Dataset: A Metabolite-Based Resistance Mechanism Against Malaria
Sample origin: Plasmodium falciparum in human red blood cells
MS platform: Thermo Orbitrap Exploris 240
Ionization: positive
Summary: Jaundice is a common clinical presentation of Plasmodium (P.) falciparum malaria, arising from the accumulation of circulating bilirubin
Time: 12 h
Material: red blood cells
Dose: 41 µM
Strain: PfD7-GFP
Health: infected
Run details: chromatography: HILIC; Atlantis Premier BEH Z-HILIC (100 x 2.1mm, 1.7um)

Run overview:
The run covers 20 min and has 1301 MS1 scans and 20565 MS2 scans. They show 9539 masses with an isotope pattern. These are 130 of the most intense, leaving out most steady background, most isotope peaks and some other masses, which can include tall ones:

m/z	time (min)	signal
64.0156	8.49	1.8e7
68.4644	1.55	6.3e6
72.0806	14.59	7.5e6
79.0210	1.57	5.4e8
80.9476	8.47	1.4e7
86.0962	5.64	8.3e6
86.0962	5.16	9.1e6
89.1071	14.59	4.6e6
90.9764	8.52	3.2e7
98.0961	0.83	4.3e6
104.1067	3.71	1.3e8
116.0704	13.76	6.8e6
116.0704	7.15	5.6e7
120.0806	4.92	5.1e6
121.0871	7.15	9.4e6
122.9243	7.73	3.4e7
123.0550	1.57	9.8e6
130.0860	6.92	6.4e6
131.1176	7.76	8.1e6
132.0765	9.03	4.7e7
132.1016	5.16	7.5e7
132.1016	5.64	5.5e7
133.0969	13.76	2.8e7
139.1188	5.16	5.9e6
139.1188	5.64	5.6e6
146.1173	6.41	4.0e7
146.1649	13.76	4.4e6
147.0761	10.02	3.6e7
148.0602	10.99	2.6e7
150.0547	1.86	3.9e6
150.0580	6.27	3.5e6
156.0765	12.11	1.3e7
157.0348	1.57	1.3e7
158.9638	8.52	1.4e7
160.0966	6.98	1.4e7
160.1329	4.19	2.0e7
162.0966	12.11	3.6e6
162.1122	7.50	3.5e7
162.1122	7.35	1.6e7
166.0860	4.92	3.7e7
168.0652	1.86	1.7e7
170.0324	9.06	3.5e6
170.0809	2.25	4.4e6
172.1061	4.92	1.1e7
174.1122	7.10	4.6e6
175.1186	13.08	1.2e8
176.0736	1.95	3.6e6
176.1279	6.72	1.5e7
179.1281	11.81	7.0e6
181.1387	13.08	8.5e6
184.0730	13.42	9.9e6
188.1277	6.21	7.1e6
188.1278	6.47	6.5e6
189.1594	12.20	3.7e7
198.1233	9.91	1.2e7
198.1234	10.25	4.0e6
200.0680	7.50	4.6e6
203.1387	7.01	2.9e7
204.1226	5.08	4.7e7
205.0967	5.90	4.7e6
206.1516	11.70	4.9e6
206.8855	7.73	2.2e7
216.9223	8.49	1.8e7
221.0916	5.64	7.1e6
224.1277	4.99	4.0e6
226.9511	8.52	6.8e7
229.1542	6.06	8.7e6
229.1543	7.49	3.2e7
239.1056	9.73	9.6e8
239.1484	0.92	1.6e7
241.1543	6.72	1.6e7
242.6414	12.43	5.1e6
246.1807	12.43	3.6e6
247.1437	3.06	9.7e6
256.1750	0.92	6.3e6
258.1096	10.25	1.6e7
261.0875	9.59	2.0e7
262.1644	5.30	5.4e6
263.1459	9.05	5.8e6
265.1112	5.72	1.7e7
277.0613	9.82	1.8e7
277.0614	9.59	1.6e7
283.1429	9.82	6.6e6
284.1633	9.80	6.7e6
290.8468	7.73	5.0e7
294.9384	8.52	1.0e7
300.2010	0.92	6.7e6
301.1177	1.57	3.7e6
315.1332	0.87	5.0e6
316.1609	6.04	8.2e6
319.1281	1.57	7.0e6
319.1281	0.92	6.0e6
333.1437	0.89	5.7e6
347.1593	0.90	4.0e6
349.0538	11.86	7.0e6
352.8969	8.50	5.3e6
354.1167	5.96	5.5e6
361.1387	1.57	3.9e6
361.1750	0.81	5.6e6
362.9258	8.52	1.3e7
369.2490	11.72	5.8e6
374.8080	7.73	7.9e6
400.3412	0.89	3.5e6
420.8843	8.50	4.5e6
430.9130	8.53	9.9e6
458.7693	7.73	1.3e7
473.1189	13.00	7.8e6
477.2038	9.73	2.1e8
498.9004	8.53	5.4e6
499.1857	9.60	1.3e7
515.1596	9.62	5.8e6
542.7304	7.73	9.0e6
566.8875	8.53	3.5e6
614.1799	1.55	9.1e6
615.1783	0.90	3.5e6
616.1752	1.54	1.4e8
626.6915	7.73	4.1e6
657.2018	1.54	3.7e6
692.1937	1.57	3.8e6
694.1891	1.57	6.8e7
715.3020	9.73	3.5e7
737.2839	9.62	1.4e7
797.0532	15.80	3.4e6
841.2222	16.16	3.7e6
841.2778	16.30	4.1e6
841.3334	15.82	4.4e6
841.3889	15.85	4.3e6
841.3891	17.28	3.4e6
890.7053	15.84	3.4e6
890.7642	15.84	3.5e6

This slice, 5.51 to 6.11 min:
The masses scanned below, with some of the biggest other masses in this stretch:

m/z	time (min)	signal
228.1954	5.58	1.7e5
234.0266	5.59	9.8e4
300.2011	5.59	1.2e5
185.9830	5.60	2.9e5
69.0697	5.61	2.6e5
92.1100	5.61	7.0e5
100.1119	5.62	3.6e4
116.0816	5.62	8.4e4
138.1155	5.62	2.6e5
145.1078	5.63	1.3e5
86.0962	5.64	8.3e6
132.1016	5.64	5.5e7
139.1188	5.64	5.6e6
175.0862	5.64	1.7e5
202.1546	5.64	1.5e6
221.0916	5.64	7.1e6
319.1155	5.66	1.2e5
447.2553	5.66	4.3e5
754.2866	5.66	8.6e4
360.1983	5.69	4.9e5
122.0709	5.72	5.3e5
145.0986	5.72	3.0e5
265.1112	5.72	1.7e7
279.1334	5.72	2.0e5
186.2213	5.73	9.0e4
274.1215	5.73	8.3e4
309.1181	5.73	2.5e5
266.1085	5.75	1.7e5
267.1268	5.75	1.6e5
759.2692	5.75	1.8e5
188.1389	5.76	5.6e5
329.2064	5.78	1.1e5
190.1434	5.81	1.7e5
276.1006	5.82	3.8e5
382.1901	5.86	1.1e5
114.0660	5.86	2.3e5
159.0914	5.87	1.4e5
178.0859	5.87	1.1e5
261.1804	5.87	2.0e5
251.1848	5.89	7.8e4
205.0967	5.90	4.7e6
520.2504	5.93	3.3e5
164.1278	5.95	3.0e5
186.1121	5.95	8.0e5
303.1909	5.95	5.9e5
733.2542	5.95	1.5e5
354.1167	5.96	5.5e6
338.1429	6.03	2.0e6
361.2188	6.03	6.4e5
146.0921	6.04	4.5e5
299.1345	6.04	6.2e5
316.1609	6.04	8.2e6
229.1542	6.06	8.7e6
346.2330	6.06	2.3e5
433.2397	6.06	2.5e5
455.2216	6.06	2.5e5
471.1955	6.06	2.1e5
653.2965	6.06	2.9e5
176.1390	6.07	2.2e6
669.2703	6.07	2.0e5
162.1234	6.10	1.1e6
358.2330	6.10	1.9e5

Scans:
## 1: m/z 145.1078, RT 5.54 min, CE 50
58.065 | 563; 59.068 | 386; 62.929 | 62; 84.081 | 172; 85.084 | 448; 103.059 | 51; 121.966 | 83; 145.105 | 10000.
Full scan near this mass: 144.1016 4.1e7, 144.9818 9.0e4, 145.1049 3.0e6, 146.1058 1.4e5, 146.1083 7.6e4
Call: Fragments with one fitting formula: 84.081 C5H10N+, 58.065 C3H8N+. Possible markers: 84.081 (lysine or pipecolate immonium).

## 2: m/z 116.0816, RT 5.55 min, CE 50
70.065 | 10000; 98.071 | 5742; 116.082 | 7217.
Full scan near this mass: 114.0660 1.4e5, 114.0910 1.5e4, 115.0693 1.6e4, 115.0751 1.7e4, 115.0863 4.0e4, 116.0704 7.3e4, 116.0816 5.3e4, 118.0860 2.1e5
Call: Likely formula C4H9N3O ([M+H]+, ion C4H10N3O+). The spectrum may be mixed.

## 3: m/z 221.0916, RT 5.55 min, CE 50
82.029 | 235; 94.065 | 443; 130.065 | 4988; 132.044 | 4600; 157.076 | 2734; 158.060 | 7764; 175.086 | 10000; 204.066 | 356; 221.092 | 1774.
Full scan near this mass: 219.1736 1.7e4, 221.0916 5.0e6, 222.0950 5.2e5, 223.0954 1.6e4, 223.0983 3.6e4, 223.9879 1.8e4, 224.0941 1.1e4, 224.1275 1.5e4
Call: Tentatively Oxindolylalanine, NC(CC1C(=O)Nc2ccccc21)C(=O)O (C11H12N2O3, [M+H]+). Confidence 0.64. Class: Indoles and derivatives.
Ranked candidates for C11H12N2O3 [M+H]+:
Oxindolylalanine, NC(CC1C(=O)Nc2ccccc21)C(=O)O 64%
O=C(O)C1CC2c3ccccc3NOC2N1 4%
2-(3-amino-2-oxo-3,4-dihydro-1H-quinolin-4-yl)acetic acid, NC1C(=O)Nc2ccccc2C1CC(=O)O 4%
O=C(O)C1CC2(O)c3ccccc3NC2N1 3%
not listed 25%
Fragment ions:
94.065 C6H8N+
130.065 C9H8N+
132.044 C8H6NO+
157.076 C10H9N2+
158.060 C10H8NO+
175.086 C10H11N2O+
221.092 precursor

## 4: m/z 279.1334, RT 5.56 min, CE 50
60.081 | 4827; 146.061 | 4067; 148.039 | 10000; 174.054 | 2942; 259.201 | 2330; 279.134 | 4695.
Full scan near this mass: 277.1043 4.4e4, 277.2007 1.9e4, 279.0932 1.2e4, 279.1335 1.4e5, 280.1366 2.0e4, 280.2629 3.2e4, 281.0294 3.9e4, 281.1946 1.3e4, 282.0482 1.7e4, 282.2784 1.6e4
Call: Best ion formula, uncertain: C14H19N2O4+. Confidence 0.83.
Fragment ions:
60.081 C3H10N+
146.061 C9H8NO+
148.039 C8H6NO2+
174.054 C10H8NO2+
279.134 precursor

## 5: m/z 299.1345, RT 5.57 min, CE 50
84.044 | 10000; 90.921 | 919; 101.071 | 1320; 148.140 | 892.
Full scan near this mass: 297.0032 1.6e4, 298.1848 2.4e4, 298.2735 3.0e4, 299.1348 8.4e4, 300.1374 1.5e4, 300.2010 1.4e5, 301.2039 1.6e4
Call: Best ion formula, uncertain: C12H19N4O5+. Confidence 0.61.
Fragment ions:
84.044 C4H6NO+
101.071 C4H9N2O+

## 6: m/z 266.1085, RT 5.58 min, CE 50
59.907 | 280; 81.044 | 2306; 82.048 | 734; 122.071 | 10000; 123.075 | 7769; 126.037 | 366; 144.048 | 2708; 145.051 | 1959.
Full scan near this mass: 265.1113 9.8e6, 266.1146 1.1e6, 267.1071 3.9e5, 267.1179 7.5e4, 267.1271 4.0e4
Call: Fragments with one fitting formula: 122.071 C6H8N3+, 81.044 C4H5N2+. The spectrum may be mixed.

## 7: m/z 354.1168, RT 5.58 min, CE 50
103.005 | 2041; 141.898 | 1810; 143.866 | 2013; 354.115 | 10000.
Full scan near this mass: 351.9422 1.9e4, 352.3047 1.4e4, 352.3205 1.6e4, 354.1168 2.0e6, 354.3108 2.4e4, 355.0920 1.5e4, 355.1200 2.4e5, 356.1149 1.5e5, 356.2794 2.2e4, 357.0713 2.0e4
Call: The ion is C12H21KN5O5+. Another ion of the same compound would help confirm this.

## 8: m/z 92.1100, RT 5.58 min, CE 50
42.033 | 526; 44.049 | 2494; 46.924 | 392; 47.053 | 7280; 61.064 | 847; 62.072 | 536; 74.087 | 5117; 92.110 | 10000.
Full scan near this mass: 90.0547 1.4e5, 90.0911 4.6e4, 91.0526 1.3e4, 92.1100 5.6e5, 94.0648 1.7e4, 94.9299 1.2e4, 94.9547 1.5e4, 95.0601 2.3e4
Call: Neutral losses: C2H7N to 47.053.

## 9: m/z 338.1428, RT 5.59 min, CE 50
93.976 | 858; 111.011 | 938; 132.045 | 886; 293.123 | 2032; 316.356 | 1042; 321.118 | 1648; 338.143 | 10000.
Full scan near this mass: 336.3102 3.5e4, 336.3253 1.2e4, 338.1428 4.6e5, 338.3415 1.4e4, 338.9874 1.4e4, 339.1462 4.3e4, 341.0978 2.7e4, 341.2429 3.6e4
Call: Elutes with scan 7, and together they fit one molecule, C12H21N5O5, as [M+K]+ there and [M+Na]+ here. So this ion is probably C12H21N5NaO5+.

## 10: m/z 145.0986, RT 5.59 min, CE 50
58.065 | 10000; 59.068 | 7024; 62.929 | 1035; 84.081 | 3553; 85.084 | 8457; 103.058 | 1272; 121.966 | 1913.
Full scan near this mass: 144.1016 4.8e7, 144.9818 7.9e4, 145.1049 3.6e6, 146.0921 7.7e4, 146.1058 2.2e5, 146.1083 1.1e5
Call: Fragments with one fitting formula: 84.081 C5H10N+, 58.065 C3H8N+. Possible markers: 84.081 (lysine or pipecolate immonium). The spectrum may be mixed.

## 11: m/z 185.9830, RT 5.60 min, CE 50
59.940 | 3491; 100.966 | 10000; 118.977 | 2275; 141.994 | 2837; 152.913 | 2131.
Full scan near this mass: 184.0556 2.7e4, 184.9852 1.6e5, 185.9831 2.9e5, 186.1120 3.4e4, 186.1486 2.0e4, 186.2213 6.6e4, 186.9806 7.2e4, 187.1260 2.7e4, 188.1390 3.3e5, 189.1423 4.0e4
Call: Reads as inorganic or metal-containing ion. Confidence 0.80.

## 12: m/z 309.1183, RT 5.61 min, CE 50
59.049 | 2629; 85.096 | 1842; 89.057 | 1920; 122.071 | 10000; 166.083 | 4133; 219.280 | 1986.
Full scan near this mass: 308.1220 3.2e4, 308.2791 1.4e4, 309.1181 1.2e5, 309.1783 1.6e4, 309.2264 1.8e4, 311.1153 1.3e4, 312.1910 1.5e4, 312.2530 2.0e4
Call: Fragments with one fitting formula: 122.071 C6H8N3+, 59.049 C3H7O+.

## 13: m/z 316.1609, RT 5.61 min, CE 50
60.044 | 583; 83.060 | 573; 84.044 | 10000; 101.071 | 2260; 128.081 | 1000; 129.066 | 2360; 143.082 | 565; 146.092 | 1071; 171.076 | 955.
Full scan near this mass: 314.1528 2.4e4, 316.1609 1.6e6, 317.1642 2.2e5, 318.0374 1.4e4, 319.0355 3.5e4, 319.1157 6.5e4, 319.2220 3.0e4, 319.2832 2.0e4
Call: Comes out with scan 7, and together they fit one molecule, C12H21N5O5, as [M+K]+ there and [M+H]+ here. [M+H]+ of C12H21N5O5; probably N2-Acetyl-glutaminyl-glutamamide, CC(=O)NC(CCC(N)=O)C(=O)NC(CCC(N)=O)C(N)=O or a near isomer. Confidence 0.78. Class: Carboxylic acids and derivatives.
Fragment ions:
60.044 C2H6NO+
83.060 C4H7N2+
84.044 C4H6NO+
101.071 C4H9N2O+
128.081 C5H10N3O+
129.066 C5H9N2O2+
143.082 C6H11N2O2+
146.092 C5H12N3O2+
171.076 C7H11N2O3+

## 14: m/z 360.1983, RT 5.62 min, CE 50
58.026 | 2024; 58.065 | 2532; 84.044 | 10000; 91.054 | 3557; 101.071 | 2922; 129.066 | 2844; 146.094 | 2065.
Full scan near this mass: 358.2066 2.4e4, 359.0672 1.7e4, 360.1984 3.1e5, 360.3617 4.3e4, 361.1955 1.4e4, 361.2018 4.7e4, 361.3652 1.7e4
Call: Formula candidates: C13H26N7O5+ 0.31; C21H30NO2S+ 0.13. Fragments with one fitting formula: 129.066 C5H9N2O2+, 101.071 C4H9N2O+, 91.054 C7H7+, 84.044 C4H6NO+, 58.065 C3H8N+. Possible markers: 91.054 (benzyl or tropylium), 84.044 (glutamate or glutamine fragment).

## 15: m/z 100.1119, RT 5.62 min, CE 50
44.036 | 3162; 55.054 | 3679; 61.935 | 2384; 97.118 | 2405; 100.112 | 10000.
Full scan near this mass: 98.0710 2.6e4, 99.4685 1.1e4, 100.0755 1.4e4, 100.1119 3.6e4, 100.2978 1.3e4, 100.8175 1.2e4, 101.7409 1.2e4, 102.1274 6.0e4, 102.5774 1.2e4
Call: The ion is C6H14N+.

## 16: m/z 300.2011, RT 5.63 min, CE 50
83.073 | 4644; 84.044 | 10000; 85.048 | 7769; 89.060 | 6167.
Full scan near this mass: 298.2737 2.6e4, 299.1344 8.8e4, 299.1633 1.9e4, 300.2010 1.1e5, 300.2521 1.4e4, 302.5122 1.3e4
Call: The ion is C12H30NO7+. Confidence 0.97. Class: Organooxygen compounds. A better scan would help confirm this.
Fragment ions:
89.060 C4H9O2+

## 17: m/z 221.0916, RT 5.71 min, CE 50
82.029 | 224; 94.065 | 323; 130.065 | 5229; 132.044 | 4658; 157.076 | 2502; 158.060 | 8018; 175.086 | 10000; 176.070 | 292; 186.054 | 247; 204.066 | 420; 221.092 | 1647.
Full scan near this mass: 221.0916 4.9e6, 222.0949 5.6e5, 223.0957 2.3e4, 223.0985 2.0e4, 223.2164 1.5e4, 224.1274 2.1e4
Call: Tentatively Oxindolylalanine, NC(CC1C(=O)Nc2ccccc21)C(=O)O (C11H12N2O3, [M+H]+). Confidence 0.64. Class: Indoles and derivatives.
Ranked candidates for C11H12N2O3 [M+H]+:
Oxindolylalanine, NC(CC1C(=O)Nc2ccccc21)C(=O)O 64%
O=C(O)C1CC2c3ccccc3NOC2N1 4%
2-(3-amino-2-oxo-3,4-dihydro-1H-quinolin-4-yl)acetic acid, NC1C(=O)Nc2ccccc2C1CC(=O)O 4%
O=C(O)C1CC2(O)c3ccccc3NC2N1 3%
not listed 25%
Fragment ions:
130.065 C9H8N+
132.044 C8H6NO+
157.076 C10H9N2+
158.060 C10H8NO+
175.086 C10H11N2O+
204.066 C11H10NO3+
221.092 precursor

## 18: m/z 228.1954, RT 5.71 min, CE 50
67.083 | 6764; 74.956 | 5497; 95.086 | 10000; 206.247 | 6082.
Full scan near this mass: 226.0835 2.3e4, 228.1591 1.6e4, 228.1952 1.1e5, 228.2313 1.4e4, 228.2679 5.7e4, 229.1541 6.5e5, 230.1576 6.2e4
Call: The ion is C13H26NO2+.

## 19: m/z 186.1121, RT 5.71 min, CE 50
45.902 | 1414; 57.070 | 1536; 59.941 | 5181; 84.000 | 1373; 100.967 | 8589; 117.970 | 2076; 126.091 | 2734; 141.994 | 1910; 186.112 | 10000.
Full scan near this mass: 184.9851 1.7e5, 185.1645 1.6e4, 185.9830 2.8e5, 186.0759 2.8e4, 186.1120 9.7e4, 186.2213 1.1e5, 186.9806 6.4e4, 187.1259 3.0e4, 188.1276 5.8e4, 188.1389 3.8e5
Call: The ion is C9H16NO3+. A better scan would help confirm this. Some main peaks are unassigned, so the spectrum may be mixed. The spectrum may be mixed.

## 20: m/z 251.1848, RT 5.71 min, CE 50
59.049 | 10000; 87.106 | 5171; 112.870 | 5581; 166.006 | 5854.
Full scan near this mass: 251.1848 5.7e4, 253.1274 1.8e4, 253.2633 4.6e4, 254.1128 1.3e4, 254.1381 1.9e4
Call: Best ion formula, uncertain: C12H27O5+. Some main peaks are unassigned, so the spectrum may be mixed.

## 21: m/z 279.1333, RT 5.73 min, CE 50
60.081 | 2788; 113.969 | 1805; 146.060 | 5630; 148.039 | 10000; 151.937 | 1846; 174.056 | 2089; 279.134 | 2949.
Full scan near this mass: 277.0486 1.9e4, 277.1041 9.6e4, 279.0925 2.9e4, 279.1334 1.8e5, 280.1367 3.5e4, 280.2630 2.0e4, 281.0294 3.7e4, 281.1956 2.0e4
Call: Best ion formula, uncertain: C14H19N2O4+. Confidence 0.83.
Fragment ions:
60.081 C3H10N+
146.060 C9H8NO+
148.039 C8H6NO2+
279.134 precursor

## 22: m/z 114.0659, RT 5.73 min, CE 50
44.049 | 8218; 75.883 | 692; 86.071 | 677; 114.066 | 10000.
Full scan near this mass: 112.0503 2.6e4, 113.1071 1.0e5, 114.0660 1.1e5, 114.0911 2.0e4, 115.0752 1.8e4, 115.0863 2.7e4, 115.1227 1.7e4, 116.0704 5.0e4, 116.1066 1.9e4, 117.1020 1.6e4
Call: Likely formula C4H7N3O ([M+H]+, ion C4H8N3O+). Confidence 0.84.
Ranked candidates for C4H7N3O [M+H]+:
Creatinine, CN1CC(=O)NC1=N 37%
not listed 63%
Fragment ions:
44.049 C2H6N+
86.071 C3H8N3+
114.066 precursor

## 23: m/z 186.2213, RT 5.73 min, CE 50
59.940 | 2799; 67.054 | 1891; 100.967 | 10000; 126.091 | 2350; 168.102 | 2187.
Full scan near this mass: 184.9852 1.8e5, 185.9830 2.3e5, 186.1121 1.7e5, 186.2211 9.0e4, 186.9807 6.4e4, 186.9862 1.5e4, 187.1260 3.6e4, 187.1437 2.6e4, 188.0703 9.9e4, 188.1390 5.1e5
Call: Best ion formula, uncertain: C12H28N+. Some main peaks are unassigned, so the spectrum may be mixed. The spectrum may be mixed.

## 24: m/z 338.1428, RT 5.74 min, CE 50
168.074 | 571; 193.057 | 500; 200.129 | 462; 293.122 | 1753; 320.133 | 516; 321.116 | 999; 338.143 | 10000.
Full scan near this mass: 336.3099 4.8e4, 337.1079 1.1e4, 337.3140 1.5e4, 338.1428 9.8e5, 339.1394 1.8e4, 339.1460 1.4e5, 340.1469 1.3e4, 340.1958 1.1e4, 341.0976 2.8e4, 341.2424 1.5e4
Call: Comes out with scan 13, and the two masses fit one molecule, C12H21N5O5, as [M+H]+ there and [M+Na]+ here. [M+Na]+ of C12H21N5O5; probably N2-Acetyl-glutaminyl-glutamamide, CC(=O)NC(CCC(N)=O)C(=O)NC(CCC(N)=O)C(N)=O or a near isomer. Confidence 0.75. Class: Carboxylic acids and derivatives.
Fragment ions:
168.074 C5H11N3NaO2+
293.122 C11H18N4NaO4+
320.133 C12H19N5NaO4+
321.116 C12H18N4NaO5+
338.143 precursor

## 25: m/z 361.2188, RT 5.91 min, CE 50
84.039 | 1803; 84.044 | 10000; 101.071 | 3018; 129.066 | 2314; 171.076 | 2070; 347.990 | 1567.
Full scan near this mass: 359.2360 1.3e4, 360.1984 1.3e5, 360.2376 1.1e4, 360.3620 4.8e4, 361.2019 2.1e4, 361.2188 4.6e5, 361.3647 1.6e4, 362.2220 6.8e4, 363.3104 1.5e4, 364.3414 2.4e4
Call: Best formula C14H28N6O5 as [M+H]+; not identified further.
Fragment ions:
84.044 C4H6NO+
101.071 C4H9N2O+
129.066 C5H9N2O2+
171.076 C7H11N2O3+

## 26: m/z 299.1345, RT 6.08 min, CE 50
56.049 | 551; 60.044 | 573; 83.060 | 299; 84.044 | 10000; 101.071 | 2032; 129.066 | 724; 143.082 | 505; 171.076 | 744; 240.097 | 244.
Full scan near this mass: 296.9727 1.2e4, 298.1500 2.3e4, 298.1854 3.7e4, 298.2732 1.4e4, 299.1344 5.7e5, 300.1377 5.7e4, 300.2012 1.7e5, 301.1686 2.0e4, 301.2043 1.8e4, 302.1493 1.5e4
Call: Likely formula C12H18N4O5 ([M+H]+, ion C12H19N4O5+). Confidence 0.74. Class: Carboxylic acids and derivatives.
Ranked candidates for C12H18N4O5 [M+H]+:
CC(=O)NC(CCC(N)=O)C(=O)NC1CCC(=O)NC1=O (in silico) 16%
CC(=O)NC(CCC(N)=O)C(=O)NC(=O)C1CCC(=O)N1 (in silico) 3%
not listed 81%
Fragment ions:
56.049 C3H6N+
60.044 C2H6NO+
84.044 C4H6NO+
101.071 C4H9N2O+
129.066 C5H9N2O2+
143.082 C6H11N2O2+
171.076 C7H11N2O3+

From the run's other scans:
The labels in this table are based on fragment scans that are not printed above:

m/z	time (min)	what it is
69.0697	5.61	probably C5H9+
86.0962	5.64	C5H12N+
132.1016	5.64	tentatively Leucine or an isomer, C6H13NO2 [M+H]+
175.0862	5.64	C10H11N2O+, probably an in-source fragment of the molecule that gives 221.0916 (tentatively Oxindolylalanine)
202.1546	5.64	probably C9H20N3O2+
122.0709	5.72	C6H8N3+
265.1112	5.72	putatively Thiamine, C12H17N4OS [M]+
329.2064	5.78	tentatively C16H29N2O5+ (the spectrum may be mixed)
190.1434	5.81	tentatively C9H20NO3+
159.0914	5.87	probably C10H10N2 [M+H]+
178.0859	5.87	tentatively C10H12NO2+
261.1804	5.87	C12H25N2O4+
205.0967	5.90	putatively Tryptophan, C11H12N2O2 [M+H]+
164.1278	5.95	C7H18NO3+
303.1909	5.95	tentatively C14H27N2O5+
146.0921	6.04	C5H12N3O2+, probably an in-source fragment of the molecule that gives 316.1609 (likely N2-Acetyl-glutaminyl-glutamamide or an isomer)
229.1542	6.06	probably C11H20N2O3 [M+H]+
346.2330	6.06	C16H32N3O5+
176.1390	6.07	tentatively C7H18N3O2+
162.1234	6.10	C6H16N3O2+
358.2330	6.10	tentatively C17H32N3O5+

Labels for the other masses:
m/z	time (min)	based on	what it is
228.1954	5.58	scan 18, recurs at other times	probably C13H26NO2+ (perhaps background, or a peak's tail)
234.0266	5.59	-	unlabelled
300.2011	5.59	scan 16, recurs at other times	probably C12H30NO7+ (perhaps background, or a peak's tail)
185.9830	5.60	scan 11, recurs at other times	probably an inorganic or metal-containing ion (perhaps background, or a peak's tail)
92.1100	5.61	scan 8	unlabelled
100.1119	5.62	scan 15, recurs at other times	probably C6H14N+ (perhaps background, or a peak's tail)
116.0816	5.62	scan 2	probably C4H9N3O [M+H]+ (the spectrum may be mixed)
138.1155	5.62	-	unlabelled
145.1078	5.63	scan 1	unlabelled
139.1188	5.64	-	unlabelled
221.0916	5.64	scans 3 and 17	tentatively Oxindolylalanine, C11H12N2O3 [M+H]+
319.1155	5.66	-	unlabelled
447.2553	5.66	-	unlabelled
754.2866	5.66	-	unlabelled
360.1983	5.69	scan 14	unlabelled
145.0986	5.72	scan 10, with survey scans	probably an isotope peak of 144.1016
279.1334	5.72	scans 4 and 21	tentatively C14H19N2O4+
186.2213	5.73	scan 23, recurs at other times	tentatively C12H28N+ (the spectrum may be mixed) (perhaps background, or a peak's tail)
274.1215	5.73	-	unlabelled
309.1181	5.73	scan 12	unlabelled
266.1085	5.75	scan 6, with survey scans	probably an isotope peak of 265.1112
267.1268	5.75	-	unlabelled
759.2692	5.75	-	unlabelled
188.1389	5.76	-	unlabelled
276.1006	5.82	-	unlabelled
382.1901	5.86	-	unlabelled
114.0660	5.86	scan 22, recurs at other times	probably C4H7N3O [M+H]+ (perhaps background, or a peak's tail)
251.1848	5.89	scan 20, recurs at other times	tentatively C12H27O5+ (the spectrum may be mixed) (perhaps background, or a peak's tail)
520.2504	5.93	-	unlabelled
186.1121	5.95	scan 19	probably C9H16NO3+ (the spectrum may be mixed)
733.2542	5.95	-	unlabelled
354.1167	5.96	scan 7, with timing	probably [M+K]+ of the molecule that gives 316.1609 (likely N2-Acetyl-glutaminyl-glutamamide or an isomer)
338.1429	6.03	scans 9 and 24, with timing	probably [M+Na]+ of the molecule that gives 316.1609 (likely N2-Acetyl-glutaminyl-glutamamide or an isomer)
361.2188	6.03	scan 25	probably C14H28N6O5 [M+H]+
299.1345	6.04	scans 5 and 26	probably C12H18N4O5 [M+H]+
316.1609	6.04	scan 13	likely N2-Acetyl-glutaminyl-glutamamide or an isomer, C12H21N5O5 [M+H]+
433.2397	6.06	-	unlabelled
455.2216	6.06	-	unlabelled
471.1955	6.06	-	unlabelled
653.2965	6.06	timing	probably [2M+Na]+ of the molecule that gives 316.1609 (likely N2-Acetyl-glutaminyl-glutamamide or an isomer)
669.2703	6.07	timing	probably [2M+K]+ of the molecule that gives 316.1609 (likely N2-Acetyl-glutaminyl-glutamamide or an isomer)

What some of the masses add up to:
- At 5.64 min, 2 masses probably come from one molecule, tentatively Oxindolylalanine (C11H12N2O3): 221.0916 [M+H]+ and 175.0862 fragment.
- At 6.04 min, 6 masses probably come from one molecule, likely N2-Acetyl-glutaminyl-glutamamide or an isomer (C12H21N5O5): 316.1609 [M+H]+, 338.1429 [M+Na]+, 354.1167 [M+K]+, 653.2965 [2M+Na]+, 669.2703 [2M+K]+ and 146.0921 fragment.